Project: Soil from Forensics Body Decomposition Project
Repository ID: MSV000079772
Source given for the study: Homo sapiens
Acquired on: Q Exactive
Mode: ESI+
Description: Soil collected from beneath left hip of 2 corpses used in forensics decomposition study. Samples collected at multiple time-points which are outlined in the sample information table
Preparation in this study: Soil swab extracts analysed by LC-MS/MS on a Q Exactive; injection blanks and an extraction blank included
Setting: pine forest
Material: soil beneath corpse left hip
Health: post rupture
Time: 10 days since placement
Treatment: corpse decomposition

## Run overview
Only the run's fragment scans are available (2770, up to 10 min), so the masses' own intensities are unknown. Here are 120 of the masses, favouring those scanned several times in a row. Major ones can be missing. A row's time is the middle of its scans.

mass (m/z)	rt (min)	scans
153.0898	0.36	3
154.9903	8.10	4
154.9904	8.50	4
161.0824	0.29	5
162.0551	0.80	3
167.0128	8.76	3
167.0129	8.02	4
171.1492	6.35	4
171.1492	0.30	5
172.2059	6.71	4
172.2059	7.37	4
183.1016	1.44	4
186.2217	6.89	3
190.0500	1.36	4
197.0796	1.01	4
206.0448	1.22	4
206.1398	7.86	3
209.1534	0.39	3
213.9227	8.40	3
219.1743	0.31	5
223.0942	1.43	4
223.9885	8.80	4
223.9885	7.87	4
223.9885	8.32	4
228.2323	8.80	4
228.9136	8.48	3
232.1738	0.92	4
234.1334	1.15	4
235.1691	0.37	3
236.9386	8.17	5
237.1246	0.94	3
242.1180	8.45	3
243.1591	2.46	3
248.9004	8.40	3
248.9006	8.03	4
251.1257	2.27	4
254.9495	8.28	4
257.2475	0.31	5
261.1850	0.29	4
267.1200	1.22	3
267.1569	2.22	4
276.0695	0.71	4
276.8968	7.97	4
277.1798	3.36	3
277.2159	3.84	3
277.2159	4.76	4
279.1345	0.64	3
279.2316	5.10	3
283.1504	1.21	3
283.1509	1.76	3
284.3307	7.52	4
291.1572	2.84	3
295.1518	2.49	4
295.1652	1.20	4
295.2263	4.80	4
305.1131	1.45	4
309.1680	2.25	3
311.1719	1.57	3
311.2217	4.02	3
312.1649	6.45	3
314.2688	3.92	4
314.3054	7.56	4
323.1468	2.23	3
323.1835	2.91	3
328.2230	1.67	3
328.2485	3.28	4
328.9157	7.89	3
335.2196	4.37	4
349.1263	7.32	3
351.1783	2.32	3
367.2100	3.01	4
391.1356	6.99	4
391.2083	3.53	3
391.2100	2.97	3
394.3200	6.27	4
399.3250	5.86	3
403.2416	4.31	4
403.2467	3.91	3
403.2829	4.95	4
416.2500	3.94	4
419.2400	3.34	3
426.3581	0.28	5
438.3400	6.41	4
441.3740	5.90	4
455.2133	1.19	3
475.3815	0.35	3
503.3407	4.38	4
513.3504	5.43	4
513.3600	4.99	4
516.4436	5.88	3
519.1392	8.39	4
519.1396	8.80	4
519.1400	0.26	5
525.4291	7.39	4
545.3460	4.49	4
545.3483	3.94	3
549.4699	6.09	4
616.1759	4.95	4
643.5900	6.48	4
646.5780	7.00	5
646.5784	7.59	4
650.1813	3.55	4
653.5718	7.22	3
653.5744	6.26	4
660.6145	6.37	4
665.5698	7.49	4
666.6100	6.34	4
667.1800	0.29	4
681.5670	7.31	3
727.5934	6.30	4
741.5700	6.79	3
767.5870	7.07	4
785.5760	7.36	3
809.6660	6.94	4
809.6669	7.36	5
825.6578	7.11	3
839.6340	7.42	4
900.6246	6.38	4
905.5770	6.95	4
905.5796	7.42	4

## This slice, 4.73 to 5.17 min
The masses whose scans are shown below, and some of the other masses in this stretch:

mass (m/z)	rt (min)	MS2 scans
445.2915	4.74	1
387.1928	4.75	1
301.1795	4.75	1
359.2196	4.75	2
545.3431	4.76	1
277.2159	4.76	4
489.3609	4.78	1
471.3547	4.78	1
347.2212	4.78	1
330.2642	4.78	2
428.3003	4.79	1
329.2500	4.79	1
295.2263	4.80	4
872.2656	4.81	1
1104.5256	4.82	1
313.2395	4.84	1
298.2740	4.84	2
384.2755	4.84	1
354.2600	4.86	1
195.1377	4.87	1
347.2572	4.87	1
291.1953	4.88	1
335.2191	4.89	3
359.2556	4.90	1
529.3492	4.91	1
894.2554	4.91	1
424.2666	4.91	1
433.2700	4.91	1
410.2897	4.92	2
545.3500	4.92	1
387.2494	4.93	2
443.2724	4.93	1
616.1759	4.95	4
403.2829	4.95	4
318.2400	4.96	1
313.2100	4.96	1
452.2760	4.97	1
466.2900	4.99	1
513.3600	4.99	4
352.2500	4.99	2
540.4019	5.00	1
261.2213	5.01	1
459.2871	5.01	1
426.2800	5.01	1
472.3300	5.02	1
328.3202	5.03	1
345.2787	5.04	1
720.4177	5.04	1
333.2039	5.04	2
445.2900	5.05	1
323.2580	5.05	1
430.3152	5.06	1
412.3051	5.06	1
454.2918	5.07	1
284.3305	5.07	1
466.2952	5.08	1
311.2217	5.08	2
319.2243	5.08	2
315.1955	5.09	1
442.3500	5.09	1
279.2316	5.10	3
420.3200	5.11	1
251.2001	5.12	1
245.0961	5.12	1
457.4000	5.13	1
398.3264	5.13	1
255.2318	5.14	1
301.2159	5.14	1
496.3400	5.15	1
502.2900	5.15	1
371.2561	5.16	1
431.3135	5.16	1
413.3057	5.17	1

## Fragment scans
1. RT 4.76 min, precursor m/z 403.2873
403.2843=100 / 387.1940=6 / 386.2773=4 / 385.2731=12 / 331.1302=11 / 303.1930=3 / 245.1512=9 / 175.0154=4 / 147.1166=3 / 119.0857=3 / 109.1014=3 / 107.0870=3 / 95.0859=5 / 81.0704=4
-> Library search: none. Formula: undetermined. Small ions: 119.0857 C9H11+, 109.1014 C8H13+, 95.0859 C7H11+, 81.0704 C6H9+.

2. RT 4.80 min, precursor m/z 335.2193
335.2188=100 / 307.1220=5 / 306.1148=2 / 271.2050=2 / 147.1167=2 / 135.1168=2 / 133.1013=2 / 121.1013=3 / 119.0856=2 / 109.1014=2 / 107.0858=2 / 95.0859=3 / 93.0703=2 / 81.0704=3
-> Ion C18H32NaO4+, likely [M+Na]+ of C18H32O4; structure open. This scan alone may not settle the call.
Fragment ions: 335.2188: C18H32NaO4+ precursor | 271.2050: C17H28NaO+ | 119.0856: C9H11+ | 109.1014: C8H13+ | 107.0858: C8H11+ | 95.0859: C7H11+ | 93.0703: C7H9+ | 81.0704: C6H9+

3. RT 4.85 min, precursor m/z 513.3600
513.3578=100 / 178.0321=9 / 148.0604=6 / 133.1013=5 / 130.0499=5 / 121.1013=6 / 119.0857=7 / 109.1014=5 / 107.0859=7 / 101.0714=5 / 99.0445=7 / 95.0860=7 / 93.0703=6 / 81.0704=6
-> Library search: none. Formula: undetermined. Small ions: 130.0499 C5H8NO3+, 119.0857 C9H11+, 109.1014 C8H13+, 107.0859 C8H11+, 101.0714 C4H9N2O+, 95.0860 C7H11+, 93.0703 C7H9+, 81.0704 C6H9+.

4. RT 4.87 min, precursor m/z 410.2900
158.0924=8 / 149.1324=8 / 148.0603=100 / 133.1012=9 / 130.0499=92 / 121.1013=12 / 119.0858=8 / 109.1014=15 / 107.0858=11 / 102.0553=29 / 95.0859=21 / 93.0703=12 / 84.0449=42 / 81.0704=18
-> Ion C23H40NO5+, likely [M+H]+ of C23H39NO5; structure open.
Fragment ions: 149.1324: C11H17+ | 148.0603: C5H10NO4+ | 130.0499: C5H8NO3+ | 119.0858: C9H11+ | 109.1014: C8H13+ | 107.0858: C8H11+ | 102.0553: C4H8NO2+ | 95.0859: C7H11+ | 93.0703: C7H9+ | 84.0449: C4H6NO+ | 81.0704: C6H9+

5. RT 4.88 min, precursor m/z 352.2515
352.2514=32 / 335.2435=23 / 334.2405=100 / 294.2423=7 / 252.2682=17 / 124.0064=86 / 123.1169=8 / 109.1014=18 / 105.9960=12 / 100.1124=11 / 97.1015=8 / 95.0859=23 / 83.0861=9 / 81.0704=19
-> Ion C17H38NO4S+, likely [M+H]+ of C17H37NO4S; structure open.
Fragment ions: 352.2514: C17H38NO4S+ precursor | 334.2405: C17H36NO3S+ | 252.2682: C17H34N+ | 124.0064: C2H6NO3S+ | 123.1169: C9H15+ | 109.1014: C8H13+ | 105.9960: C2H4NO2S+ | 100.1124: C6H14N+ | 97.1015: C7H13+ | 95.0859: C7H11+ | 83.0861: C6H11+ | 81.0704: C6H9+

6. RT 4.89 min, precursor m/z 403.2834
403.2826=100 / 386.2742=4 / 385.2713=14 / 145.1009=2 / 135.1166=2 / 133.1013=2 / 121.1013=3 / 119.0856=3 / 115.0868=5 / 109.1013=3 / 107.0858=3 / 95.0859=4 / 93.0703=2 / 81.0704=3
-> Ion C25H39O4+, likely [M+H]+ of C25H38O4; structure open. This scan alone may not settle the call.
Fragment ions: 403.2826: C25H39O4+ precursor | 119.0856: C9H11+ | 109.1013: C8H13+ | 107.0858: C8H11+ | 95.0859: C7H11+ | 93.0703: C7H9+ | 81.0704: C6H9+

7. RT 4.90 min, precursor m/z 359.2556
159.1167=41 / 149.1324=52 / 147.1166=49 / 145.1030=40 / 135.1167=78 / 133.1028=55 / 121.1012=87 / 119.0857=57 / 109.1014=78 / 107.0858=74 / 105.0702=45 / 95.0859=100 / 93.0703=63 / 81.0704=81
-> C23H35O3+ fits the precursor's mass; [M+H]+ of C23H34O3. Structure not assigned.
Fragment ions: 149.1324: C11H17+ | 119.0857: C9H11+ | 109.1014: C8H13+ | 107.0858: C8H11+ | 105.0702: C8H9+ | 95.0859: C7H11+ | 93.0703: C7H9+ | 81.0704: C6H9+

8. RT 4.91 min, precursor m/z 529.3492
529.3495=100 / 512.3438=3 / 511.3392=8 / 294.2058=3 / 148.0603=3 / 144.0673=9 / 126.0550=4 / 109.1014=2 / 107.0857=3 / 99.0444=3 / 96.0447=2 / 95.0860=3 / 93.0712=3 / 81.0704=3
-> Tentative composition C30H50NaO6+. Another ion of the same compound would help confirm this.
Fragment ions: 529.3495: C30H50NaO6+ precursor | 511.3392: C30H48NaO5+ | 109.1014: C8H13+ | 107.0857: C8H11+ | 99.0444: C5H7O2+ | 95.0860: C7H11+ | 81.0704: C6H9+

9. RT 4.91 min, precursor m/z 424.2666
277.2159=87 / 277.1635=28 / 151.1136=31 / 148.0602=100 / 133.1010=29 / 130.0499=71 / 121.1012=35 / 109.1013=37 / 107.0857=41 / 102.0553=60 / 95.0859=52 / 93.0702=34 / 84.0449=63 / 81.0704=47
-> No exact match. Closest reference: FA 16:3 amide of glutamic acid ([M+H]+ 380.2431), shifted by +44.0262 (+C2H4O). So [M+H]+ of C23H37NO6. The scaffold is a hypothesis.
Fragment ions: 277.2159: C18H29O2+ | 148.0602: C5H10NO4+ | 130.0499: C5H8NO3+ | 109.1013: C8H13+ | 107.0857: C8H11+ | 102.0553: C4H8NO2+ | 95.0859: C7H11+ | 93.0702: C7H9+ | 84.0449: C4H6NO+ | 81.0704: C6H9+

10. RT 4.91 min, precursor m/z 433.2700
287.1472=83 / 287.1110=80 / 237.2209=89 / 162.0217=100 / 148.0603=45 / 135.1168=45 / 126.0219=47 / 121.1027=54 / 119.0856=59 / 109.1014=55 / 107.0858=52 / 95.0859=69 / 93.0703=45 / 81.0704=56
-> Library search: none. Formula: undetermined. Small ions: 119.0856 C9H11+, 109.1014 C8H13+, 107.0858 C8H11+, 95.0859 C7H11+, 93.0703 C7H9+, 81.0704 C6H9+.

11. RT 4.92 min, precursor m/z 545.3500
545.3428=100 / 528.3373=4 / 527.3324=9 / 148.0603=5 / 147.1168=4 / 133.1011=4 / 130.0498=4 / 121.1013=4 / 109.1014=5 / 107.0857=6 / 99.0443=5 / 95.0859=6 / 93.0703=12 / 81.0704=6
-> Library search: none. Formula: undetermined. Small ions: 130.0498 C5H8NO3+, 109.1014 C8H13+, 107.0857 C8H11+, 95.0859 C7H11+, 93.0703 C7H9+, 81.0704 C6H9+.

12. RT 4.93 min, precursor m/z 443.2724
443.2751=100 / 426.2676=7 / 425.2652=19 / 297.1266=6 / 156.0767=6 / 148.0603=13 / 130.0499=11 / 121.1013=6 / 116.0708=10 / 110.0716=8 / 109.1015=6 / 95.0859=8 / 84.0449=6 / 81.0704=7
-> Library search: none. Formula: undetermined. Precursor loses H2O to 425.2652. Small ions: 156.0767 C6H10N3O2+, 130.0499 C5H8NO3+, 116.0708 C5H10NO2+, 109.1015 C8H13+, 95.0859 C7H11+, 84.0449 C4H6NO+, 81.0704 C6H9+. Commonly read as 84.0449 (glutamate or glutamine fragment), though other structures fit.

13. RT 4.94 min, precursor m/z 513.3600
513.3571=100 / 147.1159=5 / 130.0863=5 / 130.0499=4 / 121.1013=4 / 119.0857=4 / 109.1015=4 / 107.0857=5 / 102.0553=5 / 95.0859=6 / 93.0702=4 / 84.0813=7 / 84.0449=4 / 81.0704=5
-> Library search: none. Formula: undetermined. Small ions: 130.0499 C5H8NO3+, 119.0857 C9H11+, 109.1015 C8H13+, 107.0857 C8H11+, 102.0553 C4H8NO2+, 95.0859 C7H11+, 93.0702 C7H9+, 84.0813 C5H10N+, 84.0449 C4H6NO+, 81.0704 C6H9+. Commonly read as 84.0813 (lysine or pipecolate immonium), 84.0449 (glutamate or glutamine fragment), though other structures fit.

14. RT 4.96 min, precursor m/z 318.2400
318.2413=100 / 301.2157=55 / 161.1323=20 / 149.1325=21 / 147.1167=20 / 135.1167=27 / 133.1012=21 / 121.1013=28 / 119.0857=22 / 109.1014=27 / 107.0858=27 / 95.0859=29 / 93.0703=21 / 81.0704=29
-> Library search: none. Formula candidates: C18H33NNaO2+, score 0.11. Precursor loses NH3 to 301.2157. Small ions: 149.1325 C11H17+, 109.1014 C8H13+, 107.0858 C8H11+, 95.0859 C7H11+, 93.0703 C7H9+, 81.0704 C6H9+.

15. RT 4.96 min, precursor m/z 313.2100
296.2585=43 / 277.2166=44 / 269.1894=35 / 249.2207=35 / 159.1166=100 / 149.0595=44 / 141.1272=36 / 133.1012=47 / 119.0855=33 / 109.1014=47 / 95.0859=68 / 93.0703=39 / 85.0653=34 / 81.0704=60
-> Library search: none. Formula: undetermined. Small ions: 109.1014 C8H13+, 95.0859 C7H11+, 93.0703 C7H9+, 85.0653 C5H9O+, 81.0704 C6H9+.

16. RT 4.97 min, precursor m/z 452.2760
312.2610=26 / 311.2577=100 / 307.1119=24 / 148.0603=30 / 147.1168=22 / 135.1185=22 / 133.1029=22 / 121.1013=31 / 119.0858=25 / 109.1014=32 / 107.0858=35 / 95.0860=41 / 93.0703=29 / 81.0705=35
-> Fragments are those of a lysophosphatidylethanolamine. Mass fits LPE 16:1, C21H42NO7P, as [M+H]+.
Fragment ions: 311.2577: C19H35O3+ | 148.0603: C5H10NO4+ | 119.0858: C9H11+ | 109.1014: C8H13+ | 107.0858: C8H11+ | 95.0860: C7H11+ | 93.0703: C7H9+ | 81.0705: C6H9+

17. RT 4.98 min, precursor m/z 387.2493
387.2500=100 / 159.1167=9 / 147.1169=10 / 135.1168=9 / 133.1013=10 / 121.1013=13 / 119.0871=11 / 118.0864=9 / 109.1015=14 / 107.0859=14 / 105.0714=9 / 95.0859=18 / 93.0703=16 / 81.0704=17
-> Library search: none. Formula candidates: C19H35N2O6+, score 0.20. Small ions: 118.0864 C5H12NO2+, 109.1015 C8H13+, 107.0859 C8H11+, 95.0859 C7H11+, 93.0703 C7H9+, 81.0704 C6H9+.

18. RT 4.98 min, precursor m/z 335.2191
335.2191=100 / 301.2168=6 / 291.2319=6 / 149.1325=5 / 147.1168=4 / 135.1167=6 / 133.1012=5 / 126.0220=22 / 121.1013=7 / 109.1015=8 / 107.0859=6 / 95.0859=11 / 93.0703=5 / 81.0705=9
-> Ion C18H32NaO4+, likely [M+Na]+ of C18H32O4; structure open.
Fragment ions: 335.2191: C18H32NaO4+ precursor | 291.2319: C17H32NaO2+ | 149.1325: C11H17+ | 109.1015: C8H13+ | 107.0859: C8H11+ | 95.0859: C7H11+ | 93.0703: C7H9+ | 81.0705: C6H9+

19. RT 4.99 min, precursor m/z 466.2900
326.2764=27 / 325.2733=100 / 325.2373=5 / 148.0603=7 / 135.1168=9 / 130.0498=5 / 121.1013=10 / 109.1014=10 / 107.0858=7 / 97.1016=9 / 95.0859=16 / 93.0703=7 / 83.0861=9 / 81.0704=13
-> LPE 17:1, C22H44NO7P, [M+H]+; lysophosphatidylethanolamine by its class-specific fragments. Double-bond position and branching are not determined.
Fragment ions: 325.2733: C20H37O3+ | 325.2373: C19H33O4+ | 148.0603: C5H10NO4+ | 130.0498: C5H8NO3+ | 109.1014: C8H13+ | 107.0858: C8H11+ | 97.1016: C7H13+ | 95.0859: C7H11+ | 93.0703: C7H9+ | 83.0861: C6H11+ | 81.0704: C6H9+

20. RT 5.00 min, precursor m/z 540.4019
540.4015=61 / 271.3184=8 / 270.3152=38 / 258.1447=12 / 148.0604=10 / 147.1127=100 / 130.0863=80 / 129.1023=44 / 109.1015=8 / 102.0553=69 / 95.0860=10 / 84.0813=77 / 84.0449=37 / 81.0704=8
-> Tentative composition C29H54N3O6+.
Fragment ions: 540.4015: C29H54N3O6+ precursor | 270.3152: C18H40N+ | 258.1447: C11H20N3O4+ | 148.0604: C5H10NO4+ | 130.0863: C6H12NO2+ | 129.1023: C6H13N2O+ | 109.1015: C8H13+ | 102.0553: C4H8NO2+ | 95.0860: C7H11+ | 84.0813: C5H10N+ | 84.0449: C4H6NO+ | 81.0704: C6H9+

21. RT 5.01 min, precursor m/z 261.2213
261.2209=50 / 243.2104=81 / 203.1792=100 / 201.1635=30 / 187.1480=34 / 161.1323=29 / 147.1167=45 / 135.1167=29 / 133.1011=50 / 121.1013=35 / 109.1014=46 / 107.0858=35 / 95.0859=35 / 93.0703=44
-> Composition C18H29O+; not identified further.
Fragment ions: 261.2209: C18H29O+ precursor | 243.2104: C18H27+ | 203.1792: C15H23+ | 201.1635: C15H21+ | 187.1480: C14H19+ | 161.1323: C12H17+ | 109.1014: C8H13+ | 107.0858: C8H11+ | 95.0859: C7H11+ | 93.0703: C7H9+

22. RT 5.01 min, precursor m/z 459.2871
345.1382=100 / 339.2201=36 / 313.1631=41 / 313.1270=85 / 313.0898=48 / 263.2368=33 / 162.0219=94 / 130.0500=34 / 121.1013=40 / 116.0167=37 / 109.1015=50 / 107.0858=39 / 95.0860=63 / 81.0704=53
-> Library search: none. Formula: undetermined. Small ions: 130.0500 C5H8NO3+, 109.1015 C8H13+, 107.0858 C8H11+, 95.0860 C7H11+, 81.0704 C6H9+.

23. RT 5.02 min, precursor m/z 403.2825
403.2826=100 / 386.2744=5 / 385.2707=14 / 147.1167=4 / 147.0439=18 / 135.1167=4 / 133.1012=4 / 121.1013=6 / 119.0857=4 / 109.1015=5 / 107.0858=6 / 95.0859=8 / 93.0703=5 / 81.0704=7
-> Composition C25H39O4+; not identified further.
Fragment ions: 403.2826: C25H39O4+ precursor | 147.0439: C9H7O2+ | 119.0857: C9H11+ | 109.1015: C8H13+ | 107.0858: C8H11+ | 95.0859: C7H11+ | 93.0703: C7H9+ | 81.0704: C6H9+

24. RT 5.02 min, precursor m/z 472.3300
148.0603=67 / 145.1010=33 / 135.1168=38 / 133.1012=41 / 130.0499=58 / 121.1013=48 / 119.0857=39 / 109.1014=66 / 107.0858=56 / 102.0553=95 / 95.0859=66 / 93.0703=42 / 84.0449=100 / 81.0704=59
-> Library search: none. Formula: undetermined. Small ions: 130.0499 C5H8NO3+, 119.0857 C9H11+, 109.1014 C8H13+, 107.0858 C8H11+, 102.0553 C4H8NO2+, 95.0859 C7H11+, 93.0703 C7H9+, 84.0449 C4H6NO+, 81.0704 C6H9+. Commonly read as 84.0449 (glutamate or glutamine fragment), though other structures fit.

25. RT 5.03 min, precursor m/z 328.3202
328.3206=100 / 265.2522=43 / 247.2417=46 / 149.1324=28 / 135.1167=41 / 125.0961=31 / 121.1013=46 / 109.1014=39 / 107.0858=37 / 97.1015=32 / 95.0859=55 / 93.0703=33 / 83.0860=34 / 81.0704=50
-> Tentative composition C20H42NO2+.
Fragment ions: 328.3206: C20H42NO2+ precursor | 265.2522: C18H33O+ | 247.2417: C18H31+ | 149.1324: C11H17+ | 125.0961: C8H13O+ | 109.1014: C8H13+ | 107.0858: C8H11+ | 97.1015: C7H13+ | 95.0859: C7H11+ | 93.0703: C7H9+ | 83.0860: C6H11+ | 81.0704: C6H9+

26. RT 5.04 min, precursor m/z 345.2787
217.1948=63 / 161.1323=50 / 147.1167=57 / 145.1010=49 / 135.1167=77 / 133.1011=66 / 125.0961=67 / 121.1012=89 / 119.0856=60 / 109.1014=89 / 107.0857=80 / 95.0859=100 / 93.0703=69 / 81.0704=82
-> Tentatively the lipid FA 22:4;O methyl ester (C23H38O3, [M+H-H2O]+).
Fragment ions: 217.1948: C16H25+ | 161.1323: C12H17+ | 125.0961: C8H13O+ | 119.0856: C9H11+ | 109.1014: C8H13+ | 107.0857: C8H11+ | 95.0859: C7H11+ | 93.0703: C7H9+ | 81.0704: C6H9+

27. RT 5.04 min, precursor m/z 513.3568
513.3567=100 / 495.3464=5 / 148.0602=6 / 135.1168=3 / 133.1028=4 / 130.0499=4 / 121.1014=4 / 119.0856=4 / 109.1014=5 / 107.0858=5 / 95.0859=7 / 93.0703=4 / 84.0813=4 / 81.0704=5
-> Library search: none. Formula: undetermined. Precursor loses H2O to 495.3464. Small ions: 130.0499 C5H8NO3+, 119.0856 C9H11+, 109.1014 C8H13+, 107.0858 C8H11+, 95.0859 C7H11+, 93.0703 C7H9+, 84.0813 C5H10N+, 81.0704 C6H9+. Commonly read as 84.0813 (lysine or pipecolate immonium), though other structures fit.

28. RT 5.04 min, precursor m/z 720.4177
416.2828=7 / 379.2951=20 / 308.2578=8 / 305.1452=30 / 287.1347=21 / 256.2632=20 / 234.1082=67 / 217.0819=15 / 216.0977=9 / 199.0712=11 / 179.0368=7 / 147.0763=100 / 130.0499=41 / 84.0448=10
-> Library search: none. Formula: undetermined. Small ions: 147.0763 C5H11N2O3+, 130.0499 C5H8NO3+, 84.0448 C4H6NO+.

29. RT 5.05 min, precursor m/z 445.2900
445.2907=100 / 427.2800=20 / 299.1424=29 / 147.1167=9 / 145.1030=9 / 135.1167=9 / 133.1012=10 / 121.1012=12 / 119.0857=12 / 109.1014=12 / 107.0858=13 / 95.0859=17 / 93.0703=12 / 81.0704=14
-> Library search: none. Formula: undetermined. Precursor loses H2O to 427.2800. Small ions: 119.0857 C9H11+, 109.1014 C8H13+, 107.0858 C8H11+, 95.0859 C7H11+, 93.0703 C7H9+, 81.0704 C6H9+.

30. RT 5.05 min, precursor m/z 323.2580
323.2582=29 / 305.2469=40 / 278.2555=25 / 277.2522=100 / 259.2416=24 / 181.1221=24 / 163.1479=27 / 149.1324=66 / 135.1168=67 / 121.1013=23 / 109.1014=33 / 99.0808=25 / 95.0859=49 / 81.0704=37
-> Ion C20H35O3+, likely [M+H]+ of C20H34O3; structure open.
Fragment ions: 323.2582: C20H35O3+ precursor | 305.2469: C20H33O2+ | 277.2522: C19H33O+ | 259.2416: C19H31+ | 181.1221: C11H17O2+ | 163.1479: C12H19+ | 149.1324: C11H17+ | 109.1014: C8H13+ | 99.0808: C6H11O+ | 95.0859: C7H11+ | 81.0704: C6H9+
Structure candidates for C20H34O3 [M+H]+, most likely first: Imbricatolic Acid, C=C1CCC2C(C)(C(=O)O)CCCC2(C)C1CCC(C)CCO 13% | none of these 87%

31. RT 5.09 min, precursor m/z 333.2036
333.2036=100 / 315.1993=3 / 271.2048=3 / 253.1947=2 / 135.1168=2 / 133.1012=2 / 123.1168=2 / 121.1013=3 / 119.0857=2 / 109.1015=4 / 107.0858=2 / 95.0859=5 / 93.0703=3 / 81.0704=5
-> Composition C18H30NaO4+; not identified further. Another ion of the same compound would help confirm this.
Fragment ions: 333.2036: C18H30NaO4+ precursor | 271.2048: C17H28NaO+ | 123.1168: C9H15+ | 119.0857: C9H11+ | 109.1015: C8H13+ | 107.0858: C8H11+ | 95.0859: C7H11+ | 93.0703: C7H9+ | 81.0704: C6H9+

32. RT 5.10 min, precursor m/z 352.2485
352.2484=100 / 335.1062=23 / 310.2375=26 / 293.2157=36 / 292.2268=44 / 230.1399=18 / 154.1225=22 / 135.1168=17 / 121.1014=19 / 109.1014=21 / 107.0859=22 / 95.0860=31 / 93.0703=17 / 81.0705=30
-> Composition C20H34NO4+; not identified further.
Fragment ions: 352.2484: C20H34NO4+ precursor | 310.2375: C18H32NO3+ | 292.2268: C18H30NO2+ | 230.1399: C11H20NO4+ | 154.1225: C9H16NO+ | 109.1014: C8H13+ | 107.0859: C8H11+ | 95.0860: C7H11+ | 93.0703: C7H9+ | 81.0705: C6H9+

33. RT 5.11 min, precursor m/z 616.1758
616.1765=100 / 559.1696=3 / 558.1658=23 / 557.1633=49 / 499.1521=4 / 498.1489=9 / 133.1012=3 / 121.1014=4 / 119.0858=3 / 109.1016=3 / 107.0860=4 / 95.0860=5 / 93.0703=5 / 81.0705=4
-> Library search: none. Formula: undetermined. Small ions: 119.0858 C9H11+, 109.1016 C8H13+, 107.0860 C8H11+, 95.0860 C7H11+, 93.0703 C7H9+, 81.0705 C6H9+.

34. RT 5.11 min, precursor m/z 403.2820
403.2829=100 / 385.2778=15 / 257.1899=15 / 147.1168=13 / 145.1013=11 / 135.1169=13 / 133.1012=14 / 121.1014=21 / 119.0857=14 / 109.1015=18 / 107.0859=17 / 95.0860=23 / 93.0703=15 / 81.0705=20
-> Composition C25H39O4+; not identified further.
Fragment ions: 403.2829: C25H39O4+ precursor | 257.1899: C18H25O+ | 119.0857: C9H11+ | 109.1015: C8H13+ | 107.0859: C8H11+ | 95.0860: C7H11+ | 93.0703: C7H9+ | 81.0705: C6H9+

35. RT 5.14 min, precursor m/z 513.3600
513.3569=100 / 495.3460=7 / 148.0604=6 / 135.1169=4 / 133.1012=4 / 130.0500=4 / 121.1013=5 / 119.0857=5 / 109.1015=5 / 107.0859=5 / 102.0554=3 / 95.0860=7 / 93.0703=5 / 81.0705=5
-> Tentative composition C32H49O5+.
Fragment ions: 513.3569: C32H49O5+ precursor | 495.3460: C32H47O4+ | 119.0857: C9H11+ | 109.1015: C8H13+ | 107.0859: C8H11+ | 95.0860: C7H11+ | 93.0703: C7H9+ | 81.0705: C6H9+

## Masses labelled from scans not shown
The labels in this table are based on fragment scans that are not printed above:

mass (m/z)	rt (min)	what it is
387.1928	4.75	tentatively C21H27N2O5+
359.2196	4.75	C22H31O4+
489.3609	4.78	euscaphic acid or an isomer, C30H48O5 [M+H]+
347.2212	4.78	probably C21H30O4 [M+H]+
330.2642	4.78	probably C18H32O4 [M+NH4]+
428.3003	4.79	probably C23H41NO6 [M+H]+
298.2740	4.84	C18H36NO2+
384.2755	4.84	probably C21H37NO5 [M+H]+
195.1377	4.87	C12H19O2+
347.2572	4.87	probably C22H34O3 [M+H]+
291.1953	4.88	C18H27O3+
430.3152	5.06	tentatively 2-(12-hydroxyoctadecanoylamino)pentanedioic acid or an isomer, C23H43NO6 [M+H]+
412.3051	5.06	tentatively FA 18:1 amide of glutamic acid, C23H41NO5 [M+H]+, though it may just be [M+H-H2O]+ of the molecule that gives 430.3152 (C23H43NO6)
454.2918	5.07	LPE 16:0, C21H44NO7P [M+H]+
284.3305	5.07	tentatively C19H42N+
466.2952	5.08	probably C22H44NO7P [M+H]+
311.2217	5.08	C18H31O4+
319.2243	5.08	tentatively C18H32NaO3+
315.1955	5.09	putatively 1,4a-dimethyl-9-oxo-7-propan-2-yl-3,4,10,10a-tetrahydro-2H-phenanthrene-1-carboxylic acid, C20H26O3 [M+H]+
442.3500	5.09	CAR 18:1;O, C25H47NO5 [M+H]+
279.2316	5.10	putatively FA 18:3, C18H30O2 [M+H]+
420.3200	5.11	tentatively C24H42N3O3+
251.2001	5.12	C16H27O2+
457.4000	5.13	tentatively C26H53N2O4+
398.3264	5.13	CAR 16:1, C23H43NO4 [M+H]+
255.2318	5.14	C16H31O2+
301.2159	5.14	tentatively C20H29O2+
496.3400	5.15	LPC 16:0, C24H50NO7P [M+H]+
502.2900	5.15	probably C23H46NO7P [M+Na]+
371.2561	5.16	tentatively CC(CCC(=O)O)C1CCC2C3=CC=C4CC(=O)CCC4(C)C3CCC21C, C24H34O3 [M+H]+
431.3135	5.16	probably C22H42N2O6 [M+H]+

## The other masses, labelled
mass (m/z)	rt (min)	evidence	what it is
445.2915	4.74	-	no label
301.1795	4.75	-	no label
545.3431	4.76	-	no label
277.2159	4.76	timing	probably [M+H-2H2O]+ of the molecule that gives 330.2642 (C18H32O4)
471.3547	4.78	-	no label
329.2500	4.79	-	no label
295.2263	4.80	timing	probably [M+H-H2O]+ of the molecule that gives 330.2642 (C18H32O4)
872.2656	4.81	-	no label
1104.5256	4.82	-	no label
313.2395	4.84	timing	probably [M+H]+ of the molecule that gives 335.2191 (C18H32O4)
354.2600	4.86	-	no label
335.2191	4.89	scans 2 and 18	probably C18H32O4 [M+Na]+
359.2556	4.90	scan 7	probably C23H34O3 [M+H]+
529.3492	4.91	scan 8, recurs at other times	tentatively C30H50NaO6+ (perhaps background, or a peak's tail)
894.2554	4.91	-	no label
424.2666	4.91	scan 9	probably C23H37NO6 [M+H]+
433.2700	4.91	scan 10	no label
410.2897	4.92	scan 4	probably C23H39NO5 [M+H]+
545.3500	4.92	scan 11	no label
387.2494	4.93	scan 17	no label
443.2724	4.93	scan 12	no label
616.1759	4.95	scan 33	no label
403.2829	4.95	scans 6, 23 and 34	probably C25H38O4 [M+H]+
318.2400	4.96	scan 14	no label
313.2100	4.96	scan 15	no label
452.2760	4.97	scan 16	LPE 16:1, C21H42NO7P [M+H]+
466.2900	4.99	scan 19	LPE 17:1, C22H44NO7P [M+H]+
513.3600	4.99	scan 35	tentatively C32H49O5+
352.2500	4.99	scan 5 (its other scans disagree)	probably C17H37NO4S [M+H]+
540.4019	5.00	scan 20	tentatively C29H54N3O6+
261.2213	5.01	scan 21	C18H29O+
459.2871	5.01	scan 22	no label
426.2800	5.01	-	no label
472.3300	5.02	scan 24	no label
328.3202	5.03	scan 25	tentatively C20H42NO2+
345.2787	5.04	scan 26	tentatively FA 22:4;O methyl ester, C23H38O3 [M+H-H2O]+
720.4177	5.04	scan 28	no label
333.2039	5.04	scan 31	probably C18H30NaO4+
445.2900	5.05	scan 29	no label
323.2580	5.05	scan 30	probably C20H34O3 [M+H]+
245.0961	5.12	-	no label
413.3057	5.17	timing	probably [M+H-H2O]+ of the molecule that gives 431.3135 (C22H42N2O6)

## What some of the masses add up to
- At 4.78 min, 3 masses probably come from one molecule, C18H32O4: 330.2642 [M+NH4]+, 295.2263 [M+H-H2O]+ and 277.2159 [M+H-2H2O]+.
- At 4.89 min, 2 masses probably come from one molecule, C18H32O4: 335.2191 [M+Na]+ and 313.2395 [M+H]+.
- At 5.16 min, 2 masses probably come from one molecule, C22H42N2O6: 431.3135 [M+H]+ and 413.3057 [M+H-H2O]+.